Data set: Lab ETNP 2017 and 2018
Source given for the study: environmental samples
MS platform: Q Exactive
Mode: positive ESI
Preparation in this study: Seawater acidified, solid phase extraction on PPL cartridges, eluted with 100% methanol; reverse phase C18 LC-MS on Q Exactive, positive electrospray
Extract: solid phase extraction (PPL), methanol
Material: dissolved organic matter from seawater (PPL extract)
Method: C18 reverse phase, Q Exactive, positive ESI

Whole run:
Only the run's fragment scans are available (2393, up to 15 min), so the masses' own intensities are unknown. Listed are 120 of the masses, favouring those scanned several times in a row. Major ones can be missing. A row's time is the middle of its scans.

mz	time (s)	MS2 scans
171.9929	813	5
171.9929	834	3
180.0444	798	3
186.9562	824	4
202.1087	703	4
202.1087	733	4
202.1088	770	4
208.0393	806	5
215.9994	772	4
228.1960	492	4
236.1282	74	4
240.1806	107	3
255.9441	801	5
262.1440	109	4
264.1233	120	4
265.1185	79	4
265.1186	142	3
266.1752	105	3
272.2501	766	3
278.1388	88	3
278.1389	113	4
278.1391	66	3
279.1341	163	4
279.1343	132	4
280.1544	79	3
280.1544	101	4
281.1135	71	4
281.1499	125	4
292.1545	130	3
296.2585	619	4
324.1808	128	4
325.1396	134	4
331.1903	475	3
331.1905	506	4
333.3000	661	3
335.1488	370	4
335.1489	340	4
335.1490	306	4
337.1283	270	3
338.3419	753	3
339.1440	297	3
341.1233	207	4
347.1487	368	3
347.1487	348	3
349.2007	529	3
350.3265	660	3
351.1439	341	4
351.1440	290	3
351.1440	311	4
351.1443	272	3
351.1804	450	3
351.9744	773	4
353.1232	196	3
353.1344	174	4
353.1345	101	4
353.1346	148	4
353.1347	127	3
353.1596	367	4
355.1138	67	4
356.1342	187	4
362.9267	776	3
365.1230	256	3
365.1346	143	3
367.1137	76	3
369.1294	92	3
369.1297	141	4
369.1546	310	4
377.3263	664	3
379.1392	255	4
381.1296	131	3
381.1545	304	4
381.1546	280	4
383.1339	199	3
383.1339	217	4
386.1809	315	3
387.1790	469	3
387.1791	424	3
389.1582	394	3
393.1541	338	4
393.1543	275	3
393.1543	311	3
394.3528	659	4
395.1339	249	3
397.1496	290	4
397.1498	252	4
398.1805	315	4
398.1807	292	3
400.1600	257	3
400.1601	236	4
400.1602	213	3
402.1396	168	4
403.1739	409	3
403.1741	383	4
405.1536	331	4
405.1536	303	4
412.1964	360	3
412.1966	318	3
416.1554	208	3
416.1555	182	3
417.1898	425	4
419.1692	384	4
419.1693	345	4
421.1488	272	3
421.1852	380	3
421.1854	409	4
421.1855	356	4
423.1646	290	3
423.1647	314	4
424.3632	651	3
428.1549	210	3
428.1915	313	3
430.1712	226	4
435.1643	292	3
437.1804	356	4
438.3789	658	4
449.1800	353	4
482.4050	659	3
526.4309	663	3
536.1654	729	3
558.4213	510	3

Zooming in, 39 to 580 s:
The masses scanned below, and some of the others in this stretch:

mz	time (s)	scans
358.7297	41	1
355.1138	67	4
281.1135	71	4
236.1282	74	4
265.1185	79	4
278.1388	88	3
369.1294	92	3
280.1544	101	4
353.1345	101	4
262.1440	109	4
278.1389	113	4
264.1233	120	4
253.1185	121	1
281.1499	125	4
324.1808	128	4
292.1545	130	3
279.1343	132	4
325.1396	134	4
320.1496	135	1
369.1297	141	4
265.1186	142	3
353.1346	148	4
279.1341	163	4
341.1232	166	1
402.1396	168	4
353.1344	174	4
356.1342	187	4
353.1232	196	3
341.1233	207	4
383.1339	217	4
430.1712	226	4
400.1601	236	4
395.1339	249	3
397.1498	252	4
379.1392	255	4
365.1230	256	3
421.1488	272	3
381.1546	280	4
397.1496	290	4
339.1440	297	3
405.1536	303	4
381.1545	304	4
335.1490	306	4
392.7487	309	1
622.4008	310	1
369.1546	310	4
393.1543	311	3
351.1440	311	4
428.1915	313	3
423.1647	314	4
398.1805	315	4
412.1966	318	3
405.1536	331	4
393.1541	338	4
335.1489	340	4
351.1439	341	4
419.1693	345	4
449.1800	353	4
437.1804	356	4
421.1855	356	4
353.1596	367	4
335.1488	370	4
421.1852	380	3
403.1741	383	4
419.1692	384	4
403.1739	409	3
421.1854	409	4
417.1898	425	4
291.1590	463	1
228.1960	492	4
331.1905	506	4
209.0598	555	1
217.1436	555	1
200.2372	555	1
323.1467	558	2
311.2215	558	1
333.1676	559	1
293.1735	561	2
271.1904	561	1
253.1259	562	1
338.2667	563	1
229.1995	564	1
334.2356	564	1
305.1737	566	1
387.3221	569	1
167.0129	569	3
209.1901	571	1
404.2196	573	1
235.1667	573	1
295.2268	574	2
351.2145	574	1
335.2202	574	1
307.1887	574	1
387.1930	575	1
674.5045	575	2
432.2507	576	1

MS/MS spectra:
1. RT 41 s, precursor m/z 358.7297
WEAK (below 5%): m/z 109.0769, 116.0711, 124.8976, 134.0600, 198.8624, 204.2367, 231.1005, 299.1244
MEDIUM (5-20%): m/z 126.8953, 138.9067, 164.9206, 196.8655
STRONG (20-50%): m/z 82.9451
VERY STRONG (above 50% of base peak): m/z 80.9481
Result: Likely inorganic or metal-containing ion.

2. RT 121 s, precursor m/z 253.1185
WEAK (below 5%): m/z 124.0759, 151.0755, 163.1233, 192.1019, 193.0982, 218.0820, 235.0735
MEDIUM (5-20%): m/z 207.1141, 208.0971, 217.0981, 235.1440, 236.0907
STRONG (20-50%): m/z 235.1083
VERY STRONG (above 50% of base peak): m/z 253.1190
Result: C12H17N2O4+; most likely C12H16N2O4 as [M+H]+. No structure assigned.
Assigned peaks:
  253.1190 = C12H17N2O4+ (precursor)
  235.1083 = C12H15N2O3+ loss of H2O
  218.0820 = C12H12NO3+ loss of H2O + NH3
  217.0981 = C12H13N2O2+ loss of 2 H2O
  208.0971 = C11H14NO3+ loss of CH3NO
  193.0982 = C10H13N2O2+ loss of C2H4O2
  192.1019 = C11H14NO2+ loss of CH3NO2
  163.1233 = C10H15N2+ loss of C2H2O4
  151.0755 = C9H11O2+
  124.0759 = C7H10NO+

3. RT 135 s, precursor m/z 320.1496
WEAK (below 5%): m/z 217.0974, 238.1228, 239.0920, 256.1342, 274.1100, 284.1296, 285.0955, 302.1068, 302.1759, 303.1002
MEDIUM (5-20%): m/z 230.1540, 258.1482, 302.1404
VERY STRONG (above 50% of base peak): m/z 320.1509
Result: C17H22NO5+; most likely C17H21NO5 as [M+H]+. No structure assigned.

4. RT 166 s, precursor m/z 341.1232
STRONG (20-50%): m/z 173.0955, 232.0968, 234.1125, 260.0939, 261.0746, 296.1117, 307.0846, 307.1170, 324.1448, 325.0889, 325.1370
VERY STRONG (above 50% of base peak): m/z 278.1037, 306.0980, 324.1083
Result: Ion formula probably C16H21O8+. Much of the strong signal is not assigned to this ion.

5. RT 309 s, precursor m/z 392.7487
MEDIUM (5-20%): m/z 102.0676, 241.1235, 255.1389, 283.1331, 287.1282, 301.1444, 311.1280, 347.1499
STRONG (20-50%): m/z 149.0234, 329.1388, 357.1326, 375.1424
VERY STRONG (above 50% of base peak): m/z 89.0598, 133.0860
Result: Small ions: 133.0860 C6H13O3+, 89.0598 C4H9O2+. No confident formula. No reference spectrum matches.

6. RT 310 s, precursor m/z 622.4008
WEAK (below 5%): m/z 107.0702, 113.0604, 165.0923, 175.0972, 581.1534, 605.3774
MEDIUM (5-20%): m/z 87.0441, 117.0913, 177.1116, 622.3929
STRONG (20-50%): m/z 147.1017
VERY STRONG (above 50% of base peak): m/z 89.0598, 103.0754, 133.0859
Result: Tentatively COCCOCCOCCOCCOCCOCCOCCOCCOCCOCCOCCOCCOCCO (C27H56O14, [M+NH4]+).
Candidates for C27H56O14 [M+NH4]+, with the chance of each:
  COCCOCCOCCOCCOCCOCCOCCOCCOCCOCCOCCOCCOCCO (64%)
  not listed (36%)
Assigned peaks:
  177.1116 = C8H17O4+
  147.1017 = C7H15O3+
  133.0859 = C6H13O3+
  117.0913 = C6H13O2+
  107.0702 = C4H11O3+
  103.0754 = C5H11O2+
  89.0598 = C4H9O2+
  87.0441 = C4H7O2+

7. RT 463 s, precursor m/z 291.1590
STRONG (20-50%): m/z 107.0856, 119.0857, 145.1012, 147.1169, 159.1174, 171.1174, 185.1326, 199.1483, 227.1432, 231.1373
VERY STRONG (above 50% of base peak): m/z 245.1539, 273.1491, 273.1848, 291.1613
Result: Neutral losses: H2O to 273.1491, CH2O2 to 245.1539, C2H4O2 to 231.1373, C5H8O4 to 159.1174. Small ions: 171.1174 C13H15+, 159.1174 C12H15+, 147.1169 C11H15+, 145.1012 C11H13+, 119.0857 C9H11+, 107.0856 C8H11+. No confident formula. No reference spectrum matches.

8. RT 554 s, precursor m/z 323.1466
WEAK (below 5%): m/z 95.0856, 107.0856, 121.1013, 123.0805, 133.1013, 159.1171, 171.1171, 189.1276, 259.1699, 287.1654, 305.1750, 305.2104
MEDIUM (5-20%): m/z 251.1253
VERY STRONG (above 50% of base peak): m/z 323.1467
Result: C15H24NaO6+; most likely C15H24O6 as [M+Na]+. No structure assigned.
Assigned peaks:
  323.1467 = C15H24NaO6+ (precursor)
  251.1253 = C12H20NaO4+ loss of C3H4O2
  189.1276 = C13H17O+
  171.1171 = C13H15+
  159.1171 = C12H15+
  133.1013 = C10H13+
  123.0805 = C8H11O+
  121.1013 = C9H13+
  107.0856 = C8H11+
  95.0856 = C7H11+

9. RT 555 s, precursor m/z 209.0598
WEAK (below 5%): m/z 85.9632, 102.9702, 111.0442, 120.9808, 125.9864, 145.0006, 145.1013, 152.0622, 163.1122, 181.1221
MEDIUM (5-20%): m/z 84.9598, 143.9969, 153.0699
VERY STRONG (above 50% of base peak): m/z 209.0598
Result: Reads as calcium adduct ion (CaC8H13N2O2+).

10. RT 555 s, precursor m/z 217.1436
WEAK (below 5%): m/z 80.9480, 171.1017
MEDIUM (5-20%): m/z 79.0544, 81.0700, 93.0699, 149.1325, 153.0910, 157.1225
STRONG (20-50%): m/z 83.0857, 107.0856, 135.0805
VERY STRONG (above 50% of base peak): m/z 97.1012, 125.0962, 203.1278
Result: [M+H]+ of C11H20O4, probably Dimethyl azelate, COC(=O)CCCCCCCC(=O)OC. Class: Fatty Acyls.
Candidates for C11H20O4 [M+H]+, with the chance of each:
  Dimethyl azelate, COC(=O)CCCCCCCC(=O)OC (71%)
  10-Methoxy-10-oxodecanoic acid, COC(=O)CCCCCCCCC(=O)O (4%)
  not listed (25%)
Assigned peaks:
  203.1278 = C10H19O4+ loss of CH2
  171.1017 = C9H15O3+ loss of C2H6O
  157.1225 = C9H17O2+ (piece *CCCCCCCC(=O)OC)
  153.0910 = C9H13O2+
  135.0805 = C9H11O+
  125.0962 = C8H13O+ loss of C3H8O3
  107.0856 = C8H11+
  97.1012 = C7H13+
  93.0699 = C7H9+
  83.0857 = C6H11+
  81.0700 = C6H9+
  79.0544 = C6H7+

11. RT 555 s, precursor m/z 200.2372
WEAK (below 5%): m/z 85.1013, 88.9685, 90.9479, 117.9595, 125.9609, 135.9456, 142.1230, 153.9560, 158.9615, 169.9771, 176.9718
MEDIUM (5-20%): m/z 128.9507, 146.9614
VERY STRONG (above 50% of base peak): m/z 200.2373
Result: Ion formula probably C13H30N+. The call may need more than this one scan.

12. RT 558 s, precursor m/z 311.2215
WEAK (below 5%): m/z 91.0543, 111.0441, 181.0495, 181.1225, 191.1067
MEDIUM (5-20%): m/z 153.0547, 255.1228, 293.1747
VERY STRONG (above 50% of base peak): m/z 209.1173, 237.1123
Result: Ion formula probably C18H31O4+. This ion alone may not settle the call.
Assigned peaks:
  209.1173 = C12H17O3+
  153.0547 = C8H9O3+
  111.0441 = C6H7O2+

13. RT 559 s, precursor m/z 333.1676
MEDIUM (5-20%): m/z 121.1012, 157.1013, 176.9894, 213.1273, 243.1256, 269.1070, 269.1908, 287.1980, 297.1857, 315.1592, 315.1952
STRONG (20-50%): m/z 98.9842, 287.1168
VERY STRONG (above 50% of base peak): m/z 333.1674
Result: Ion formula probably C17H26NaO5+.

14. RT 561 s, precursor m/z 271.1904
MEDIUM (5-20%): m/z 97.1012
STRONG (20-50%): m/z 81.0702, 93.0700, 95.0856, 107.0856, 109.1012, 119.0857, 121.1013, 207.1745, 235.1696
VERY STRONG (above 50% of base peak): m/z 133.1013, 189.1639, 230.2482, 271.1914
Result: Ion formula C15H27O4+; adduct and structure open. Class: Fatty Acyls.
Assigned peaks:
  271.1914 = C15H27O4+ (precursor)
  235.1696 = C15H23O2+ loss of 2 H2O
  207.1745 = C14H23O+ loss of CH2O2 + H2O
  189.1639 = C14H21+
  133.1013 = C10H13+
  121.1013 = C9H13+
  119.0857 = C9H11+
  109.1012 = C8H13+
  107.0856 = C8H11+
  97.1012 = C7H13+
  95.0856 = C7H11+
  93.0700 = C7H9+
  81.0702 = C6H9+

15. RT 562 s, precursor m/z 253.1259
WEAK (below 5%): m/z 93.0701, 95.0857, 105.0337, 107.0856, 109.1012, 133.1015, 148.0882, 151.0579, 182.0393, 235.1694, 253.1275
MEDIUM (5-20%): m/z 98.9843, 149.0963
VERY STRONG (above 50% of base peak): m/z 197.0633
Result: Neutral losses: C4H8 to 197.0633. Formula candidates: C14H21O2S+ 0.57. Assuming C14H21O2S+: peaks explained: 197.0633 C10H13O2S+, 149.0963 C10H13O+. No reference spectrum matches.

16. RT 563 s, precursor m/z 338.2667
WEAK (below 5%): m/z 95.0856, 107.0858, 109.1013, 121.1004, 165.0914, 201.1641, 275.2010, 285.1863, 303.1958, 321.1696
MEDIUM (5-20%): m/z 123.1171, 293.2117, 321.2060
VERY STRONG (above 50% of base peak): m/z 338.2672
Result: Ion formula C18H37NNaO3+; adduct and structure open. This ion alone may not settle the call.

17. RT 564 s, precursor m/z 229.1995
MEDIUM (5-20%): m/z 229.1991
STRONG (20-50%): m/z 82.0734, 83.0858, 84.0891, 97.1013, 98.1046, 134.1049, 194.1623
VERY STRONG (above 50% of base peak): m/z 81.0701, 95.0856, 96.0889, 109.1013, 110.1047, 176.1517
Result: Ion formula C13H26NO2+; adduct and structure open. The selected precursor is its M+1 isotope peak.

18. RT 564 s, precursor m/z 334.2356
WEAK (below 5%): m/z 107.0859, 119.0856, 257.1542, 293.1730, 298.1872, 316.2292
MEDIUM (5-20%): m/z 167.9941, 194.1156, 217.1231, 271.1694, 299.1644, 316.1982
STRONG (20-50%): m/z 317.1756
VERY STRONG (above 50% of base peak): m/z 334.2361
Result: Ion formula C18H33NNaO3+; adduct and structure open. This ion alone may not settle the call.

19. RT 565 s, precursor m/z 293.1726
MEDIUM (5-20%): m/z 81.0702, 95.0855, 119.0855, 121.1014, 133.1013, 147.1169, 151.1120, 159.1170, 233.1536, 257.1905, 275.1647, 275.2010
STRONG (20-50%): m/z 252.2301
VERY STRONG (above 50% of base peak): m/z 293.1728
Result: C15H26NaO4+; most likely C15H26O4 as [M+Na]+. No structure assigned. This ion alone may not settle the call.
Assigned peaks:
  293.1728 = C15H26NaO4+ (precursor)
  233.1536 = C15H21O2+
  159.1170 = C12H15+
  151.1120 = C10H15O+
  147.1169 = C11H15+
  133.1013 = C10H13+
  121.1014 = C9H13+
  119.0855 = C9H11+
  95.0855 = C7H11+
  81.0702 = C6H9+

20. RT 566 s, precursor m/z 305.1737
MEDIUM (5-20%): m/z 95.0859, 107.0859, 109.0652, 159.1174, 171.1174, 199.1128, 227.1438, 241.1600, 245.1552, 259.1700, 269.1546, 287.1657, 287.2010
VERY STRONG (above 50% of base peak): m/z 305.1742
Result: Ion formula C18H25O4+; adduct and structure open.
Assigned peaks:
  305.1742 = C18H25O4+ (precursor)
  269.1546 = C18H21O2+ loss of 2 H2O
  259.1700 = C17H23O2+ loss of CH2O2
  227.1438 = C16H19O+ loss of C2H6O3
  199.1128 = C14H15O+
  171.1174 = C13H15+
  159.1174 = C12H15+
  109.0652 = C7H9O+
  107.0859 = C8H11+
  95.0859 = C7H11+

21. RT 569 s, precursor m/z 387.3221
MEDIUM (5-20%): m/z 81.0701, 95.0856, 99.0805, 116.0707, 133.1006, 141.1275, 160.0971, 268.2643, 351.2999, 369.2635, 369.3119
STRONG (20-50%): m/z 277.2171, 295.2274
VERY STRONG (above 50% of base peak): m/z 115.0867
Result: [M+H]+ of C21H42N2O4; a weak lead is 3-hydroxyhexadecanoyl ornithine, CCCCCCCCCCCCCC(O)CC(=O)NC(CCCN)C(=O)O or something close to it.
Assigned peaks:
  369.3119 = C21H41N2O3+ loss of H2O
  351.2999 = C21H39N2O2+ loss of 2 H2O
  295.2274 = C18H31O3+
  277.2171 = C18H29O2+
  268.2643 = C17H34NO+
  160.0971 = C7H14NO3+
  141.1275 = C9H17O+
  133.1006 = C10H13+
  116.0707 = C5H10NO2+
  115.0867 = C5H11N2O+
  99.0805 = C6H11O+
  95.0856 = C7H11+
  81.0701 = C6H9+

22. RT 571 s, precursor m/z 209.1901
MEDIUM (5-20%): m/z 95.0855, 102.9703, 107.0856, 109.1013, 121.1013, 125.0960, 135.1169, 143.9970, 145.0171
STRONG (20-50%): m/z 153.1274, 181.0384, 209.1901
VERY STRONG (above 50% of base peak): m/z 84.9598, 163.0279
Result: Ion formula C14H25O+; adduct and structure open. Much of the strong signal is not assigned to this ion.

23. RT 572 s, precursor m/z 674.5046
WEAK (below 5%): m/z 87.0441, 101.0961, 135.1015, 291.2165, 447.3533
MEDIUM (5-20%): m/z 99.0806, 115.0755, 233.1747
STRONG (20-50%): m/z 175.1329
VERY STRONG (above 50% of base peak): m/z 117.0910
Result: [M+NH4]+ of C33H68O12, probably PPG (11), CC(O)COC(C)COC(C)COC(C)COC(C)COC(C)COC(C)COC(C)COC(C)COC(C)COC(C)CO.
Candidates for C33H68O12 [M+NH4]+, with the chance of each:
  PPG (11), CC(O)COC(C)COC(C)COC(C)COC(C)COC(C)COC(C)COC(C)COC(C)COC(C)COC(C)CO (71%)
  not listed (29%)
Assigned peaks:
  233.1747 = C12H25O4+
  175.1329 = C9H19O3+
  117.0910 = C6H13O2+
  115.0755 = C6H11O2+
  101.0961 = C6H13O+
  99.0806 = C6H11O+

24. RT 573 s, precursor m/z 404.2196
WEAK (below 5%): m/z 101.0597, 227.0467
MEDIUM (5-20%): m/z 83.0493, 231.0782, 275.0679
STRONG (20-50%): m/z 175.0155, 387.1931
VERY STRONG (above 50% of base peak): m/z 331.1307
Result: Likely metal adduct ion.

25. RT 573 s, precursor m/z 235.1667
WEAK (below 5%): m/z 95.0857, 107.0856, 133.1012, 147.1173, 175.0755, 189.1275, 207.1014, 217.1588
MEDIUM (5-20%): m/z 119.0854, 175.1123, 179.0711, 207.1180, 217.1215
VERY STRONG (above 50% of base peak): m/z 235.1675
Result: Ion formula C13H24NaO2+; adduct and structure open. This ion alone may not settle the call.

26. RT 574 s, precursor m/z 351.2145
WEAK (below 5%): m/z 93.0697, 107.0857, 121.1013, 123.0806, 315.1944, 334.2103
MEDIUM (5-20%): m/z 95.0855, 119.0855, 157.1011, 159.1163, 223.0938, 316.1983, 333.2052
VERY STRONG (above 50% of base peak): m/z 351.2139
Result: Ion formula probably C18H32NaO5+. The call may need more than this one scan.
Assigned peaks:
  351.2139 = C18H32NaO5+ (precursor)
  223.0938 = C10H16NaO4+
  159.1163 = C12H15+
  157.1011 = C12H13+
  123.0806 = C8H11O+
  121.1013 = C9H13+
  119.0855 = C9H11+
  107.0857 = C8H11+
  95.0855 = C7H11+
  93.0697 = C7H9+

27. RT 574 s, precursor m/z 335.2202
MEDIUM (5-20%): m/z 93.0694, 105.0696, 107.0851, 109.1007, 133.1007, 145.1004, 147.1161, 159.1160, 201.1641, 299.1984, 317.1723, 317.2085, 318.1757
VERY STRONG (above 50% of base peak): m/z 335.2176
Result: Ion formula probably C18H32NaO4+. A better scan would help confirm this.
Assigned peaks:
  335.2176 = C18H32NaO4+ (precursor)
  317.2085 = C18H30NaO3+ loss of H2O
  201.1641 = C15H21+
  159.1160 = C12H15+
  147.1161 = C11H15+
  145.1004 = C11H13+
  133.1007 = C10H13+
  109.1007 = C8H13+
  107.0851 = C8H11+
  105.0696 = C8H9+
  93.0694 = C7H9+

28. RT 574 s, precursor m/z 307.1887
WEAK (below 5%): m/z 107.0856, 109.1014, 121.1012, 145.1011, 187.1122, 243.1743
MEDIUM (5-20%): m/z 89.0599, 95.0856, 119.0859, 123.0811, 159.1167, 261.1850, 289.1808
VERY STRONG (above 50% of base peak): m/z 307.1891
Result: Small ions: 159.1167 C12H15+, 145.1011 C11H13+, 121.1012 C9H13+, 109.1014 C8H13+, 107.0856 C8H11+, 95.0856 C7H11+, 89.0599 C4H9O2+. No confident formula. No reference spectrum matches.

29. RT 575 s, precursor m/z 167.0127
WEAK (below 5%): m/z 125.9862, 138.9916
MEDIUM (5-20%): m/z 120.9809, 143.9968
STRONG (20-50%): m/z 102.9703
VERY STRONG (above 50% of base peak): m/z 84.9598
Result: Likely inorganic or metal-containing ion.

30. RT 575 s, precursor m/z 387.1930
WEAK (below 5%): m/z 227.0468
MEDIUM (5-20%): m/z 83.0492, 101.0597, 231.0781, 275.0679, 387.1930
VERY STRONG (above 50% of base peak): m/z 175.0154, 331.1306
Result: Ion formula probably C21H27N2O5+. A better scan would help confirm this.

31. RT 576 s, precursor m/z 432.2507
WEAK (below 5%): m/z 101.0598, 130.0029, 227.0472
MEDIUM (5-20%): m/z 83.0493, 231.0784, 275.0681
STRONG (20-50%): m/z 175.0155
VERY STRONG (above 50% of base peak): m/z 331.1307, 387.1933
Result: Neutral losses: C2H7N to 387.1933. Small ions: 83.0493 C5H7O+. Formula candidates: C21H39NO6P+ 0.32. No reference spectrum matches.

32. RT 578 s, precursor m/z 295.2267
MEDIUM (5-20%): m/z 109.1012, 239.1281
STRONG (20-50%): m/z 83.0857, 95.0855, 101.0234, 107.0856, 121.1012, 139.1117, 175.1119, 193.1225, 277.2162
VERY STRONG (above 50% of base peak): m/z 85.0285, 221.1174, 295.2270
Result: Ion formula C18H31O3+; adduct and structure open. A better scan would help confirm this.
Assigned peaks:
  295.2270 = C18H31O3+ (precursor)
  277.2162 = C18H29O2+ loss of H2O
  193.1225 = C12H17O2+
  139.1117 = C9H15O+
  121.1012 = C9H13+
  109.1012 = C8H13+
  107.0856 = C8H11+
  101.0234 = C4H5O3+
  95.0855 = C7H11+
  85.0285 = C4H5O2+
  83.0857 = C6H11+

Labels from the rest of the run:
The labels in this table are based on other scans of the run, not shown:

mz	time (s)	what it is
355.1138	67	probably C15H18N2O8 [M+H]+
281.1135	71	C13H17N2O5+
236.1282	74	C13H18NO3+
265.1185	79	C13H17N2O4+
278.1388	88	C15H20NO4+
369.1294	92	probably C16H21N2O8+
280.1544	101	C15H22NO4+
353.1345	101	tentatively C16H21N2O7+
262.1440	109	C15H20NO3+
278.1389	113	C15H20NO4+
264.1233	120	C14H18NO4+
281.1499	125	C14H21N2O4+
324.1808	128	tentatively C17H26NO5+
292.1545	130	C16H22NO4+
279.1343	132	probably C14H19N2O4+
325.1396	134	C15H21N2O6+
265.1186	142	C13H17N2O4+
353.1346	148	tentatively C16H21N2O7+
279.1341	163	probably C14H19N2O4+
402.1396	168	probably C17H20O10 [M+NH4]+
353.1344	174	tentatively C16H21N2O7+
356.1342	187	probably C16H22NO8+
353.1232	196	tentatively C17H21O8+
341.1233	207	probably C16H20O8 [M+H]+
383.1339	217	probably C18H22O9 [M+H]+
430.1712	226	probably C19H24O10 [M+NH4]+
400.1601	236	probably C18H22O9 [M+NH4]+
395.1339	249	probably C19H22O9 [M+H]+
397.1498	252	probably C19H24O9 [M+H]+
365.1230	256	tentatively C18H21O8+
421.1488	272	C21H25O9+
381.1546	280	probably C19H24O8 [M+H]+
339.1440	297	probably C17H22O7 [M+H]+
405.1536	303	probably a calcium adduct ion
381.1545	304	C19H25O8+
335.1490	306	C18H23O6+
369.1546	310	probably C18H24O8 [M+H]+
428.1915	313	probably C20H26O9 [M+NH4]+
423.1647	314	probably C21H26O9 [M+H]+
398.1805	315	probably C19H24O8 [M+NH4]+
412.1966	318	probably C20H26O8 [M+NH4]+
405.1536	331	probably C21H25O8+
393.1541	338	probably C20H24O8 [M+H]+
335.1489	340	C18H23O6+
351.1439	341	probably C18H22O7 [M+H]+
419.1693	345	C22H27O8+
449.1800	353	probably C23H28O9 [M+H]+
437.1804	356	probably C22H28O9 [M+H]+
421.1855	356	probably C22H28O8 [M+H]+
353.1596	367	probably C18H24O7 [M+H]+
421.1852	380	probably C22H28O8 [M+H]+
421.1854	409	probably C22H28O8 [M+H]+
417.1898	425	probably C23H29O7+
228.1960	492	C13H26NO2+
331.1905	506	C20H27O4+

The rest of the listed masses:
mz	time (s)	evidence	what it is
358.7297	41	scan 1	probably an inorganic or metal-containing ion
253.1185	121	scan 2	probably C12H16N2O4 [M+H]+
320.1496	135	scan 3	probably C17H21NO5 [M+H]+
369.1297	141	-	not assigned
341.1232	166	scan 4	tentatively C16H21O8+ (the spectrum may be mixed)
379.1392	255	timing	probably [M+H-H2O]+ of the molecule that gives 397.1498 (C19H24O9)
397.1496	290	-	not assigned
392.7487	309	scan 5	not assigned
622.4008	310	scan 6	tentatively COCCOCCOCCOCCOCCOCCOCCOCCOCCOCCOCCOCCOCCO, C27H56O14 [M+NH4]+, usually a lab contaminant
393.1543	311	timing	probably [M+H-H2O]+ of the molecule that gives 428.1915 (C20H26O9)
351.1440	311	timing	probably [M+H-H2O]+ of the molecule that gives 369.1546 (C18H24O8)
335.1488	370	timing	probably [M+H-H2O]+ of the molecule that gives 353.1596 (C18H24O7)
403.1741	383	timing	probably [M+H-H2O]+ of the molecule that gives 421.1852 (C22H28O8)
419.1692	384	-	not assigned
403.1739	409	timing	probably [M+H-H2O]+ of the molecule that gives 421.1854 (C22H28O8)
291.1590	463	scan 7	not assigned
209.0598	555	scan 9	probably a calcium adduct ion
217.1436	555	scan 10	likely Dimethyl azelate, C11H20O4 [M+H]+
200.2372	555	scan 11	tentatively C13H30N+
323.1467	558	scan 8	probably C15H24O6 [M+Na]+
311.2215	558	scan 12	tentatively C18H31O4+
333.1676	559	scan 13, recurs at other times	tentatively C17H26NaO5+ (perhaps background, or a peak's tail)
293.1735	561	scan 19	probably C15H26O4 [M+Na]+
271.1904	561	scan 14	C15H27O4+
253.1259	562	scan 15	not assigned
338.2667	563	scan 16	probably C18H37NNaO3+
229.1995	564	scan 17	perhaps an isotope peak of C13H26NO2+
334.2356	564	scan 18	probably C18H33NNaO3+
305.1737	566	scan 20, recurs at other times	C18H25O4+ (perhaps background, or a peak's tail)
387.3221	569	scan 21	tentatively 3-hydroxyhexadecanoyl ornithine or an isomer, C21H42N2O4 [M+H]+
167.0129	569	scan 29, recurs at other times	probably an inorganic or metal-containing ion (perhaps background, or a peak's tail)
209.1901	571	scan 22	probably C14H25O+ (the spectrum may be mixed)
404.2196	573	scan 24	probably a metal adduct ion
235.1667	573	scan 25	probably C13H24NaO2+
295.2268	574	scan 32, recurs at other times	probably C18H31O3+ (perhaps background, or a peak's tail)
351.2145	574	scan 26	tentatively C18H32NaO5+
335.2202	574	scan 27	tentatively C18H32NaO4+
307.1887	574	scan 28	not assigned
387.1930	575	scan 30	tentatively C21H27N2O5+
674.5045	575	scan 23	likely PPG (11), C33H68O12 [M+NH4]+, usually a lab contaminant
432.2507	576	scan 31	not assigned

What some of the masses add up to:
- At 252 s, 2 masses probably come from one molecule, C19H24O9: 397.1498 [M+H]+ and 379.1392 [M+H-H2O]+.
- At 310 s, 2 masses probably come from one molecule, C18H24O8: 369.1546 [M+H]+ and 351.1440 [M+H-H2O]+.
- At 313 s, 2 masses probably come from one molecule, C20H26O9: 428.1915 [M+NH4]+ and 393.1543 [M+H-H2O]+.
- At 367 s, 2 masses probably come from one molecule, C18H24O7: 353.1596 [M+H]+ and 335.1488 [M+H-H2O]+.
- At 380 s, 2 masses probably come from one molecule, C22H28O8: 421.1852 [M+H]+ and 403.1741 [M+H-H2O]+.
- At 409 s, 2 masses probably come from one molecule, C22H28O8: 421.1854 [M+H]+ and 403.1739 [M+H-H2O]+.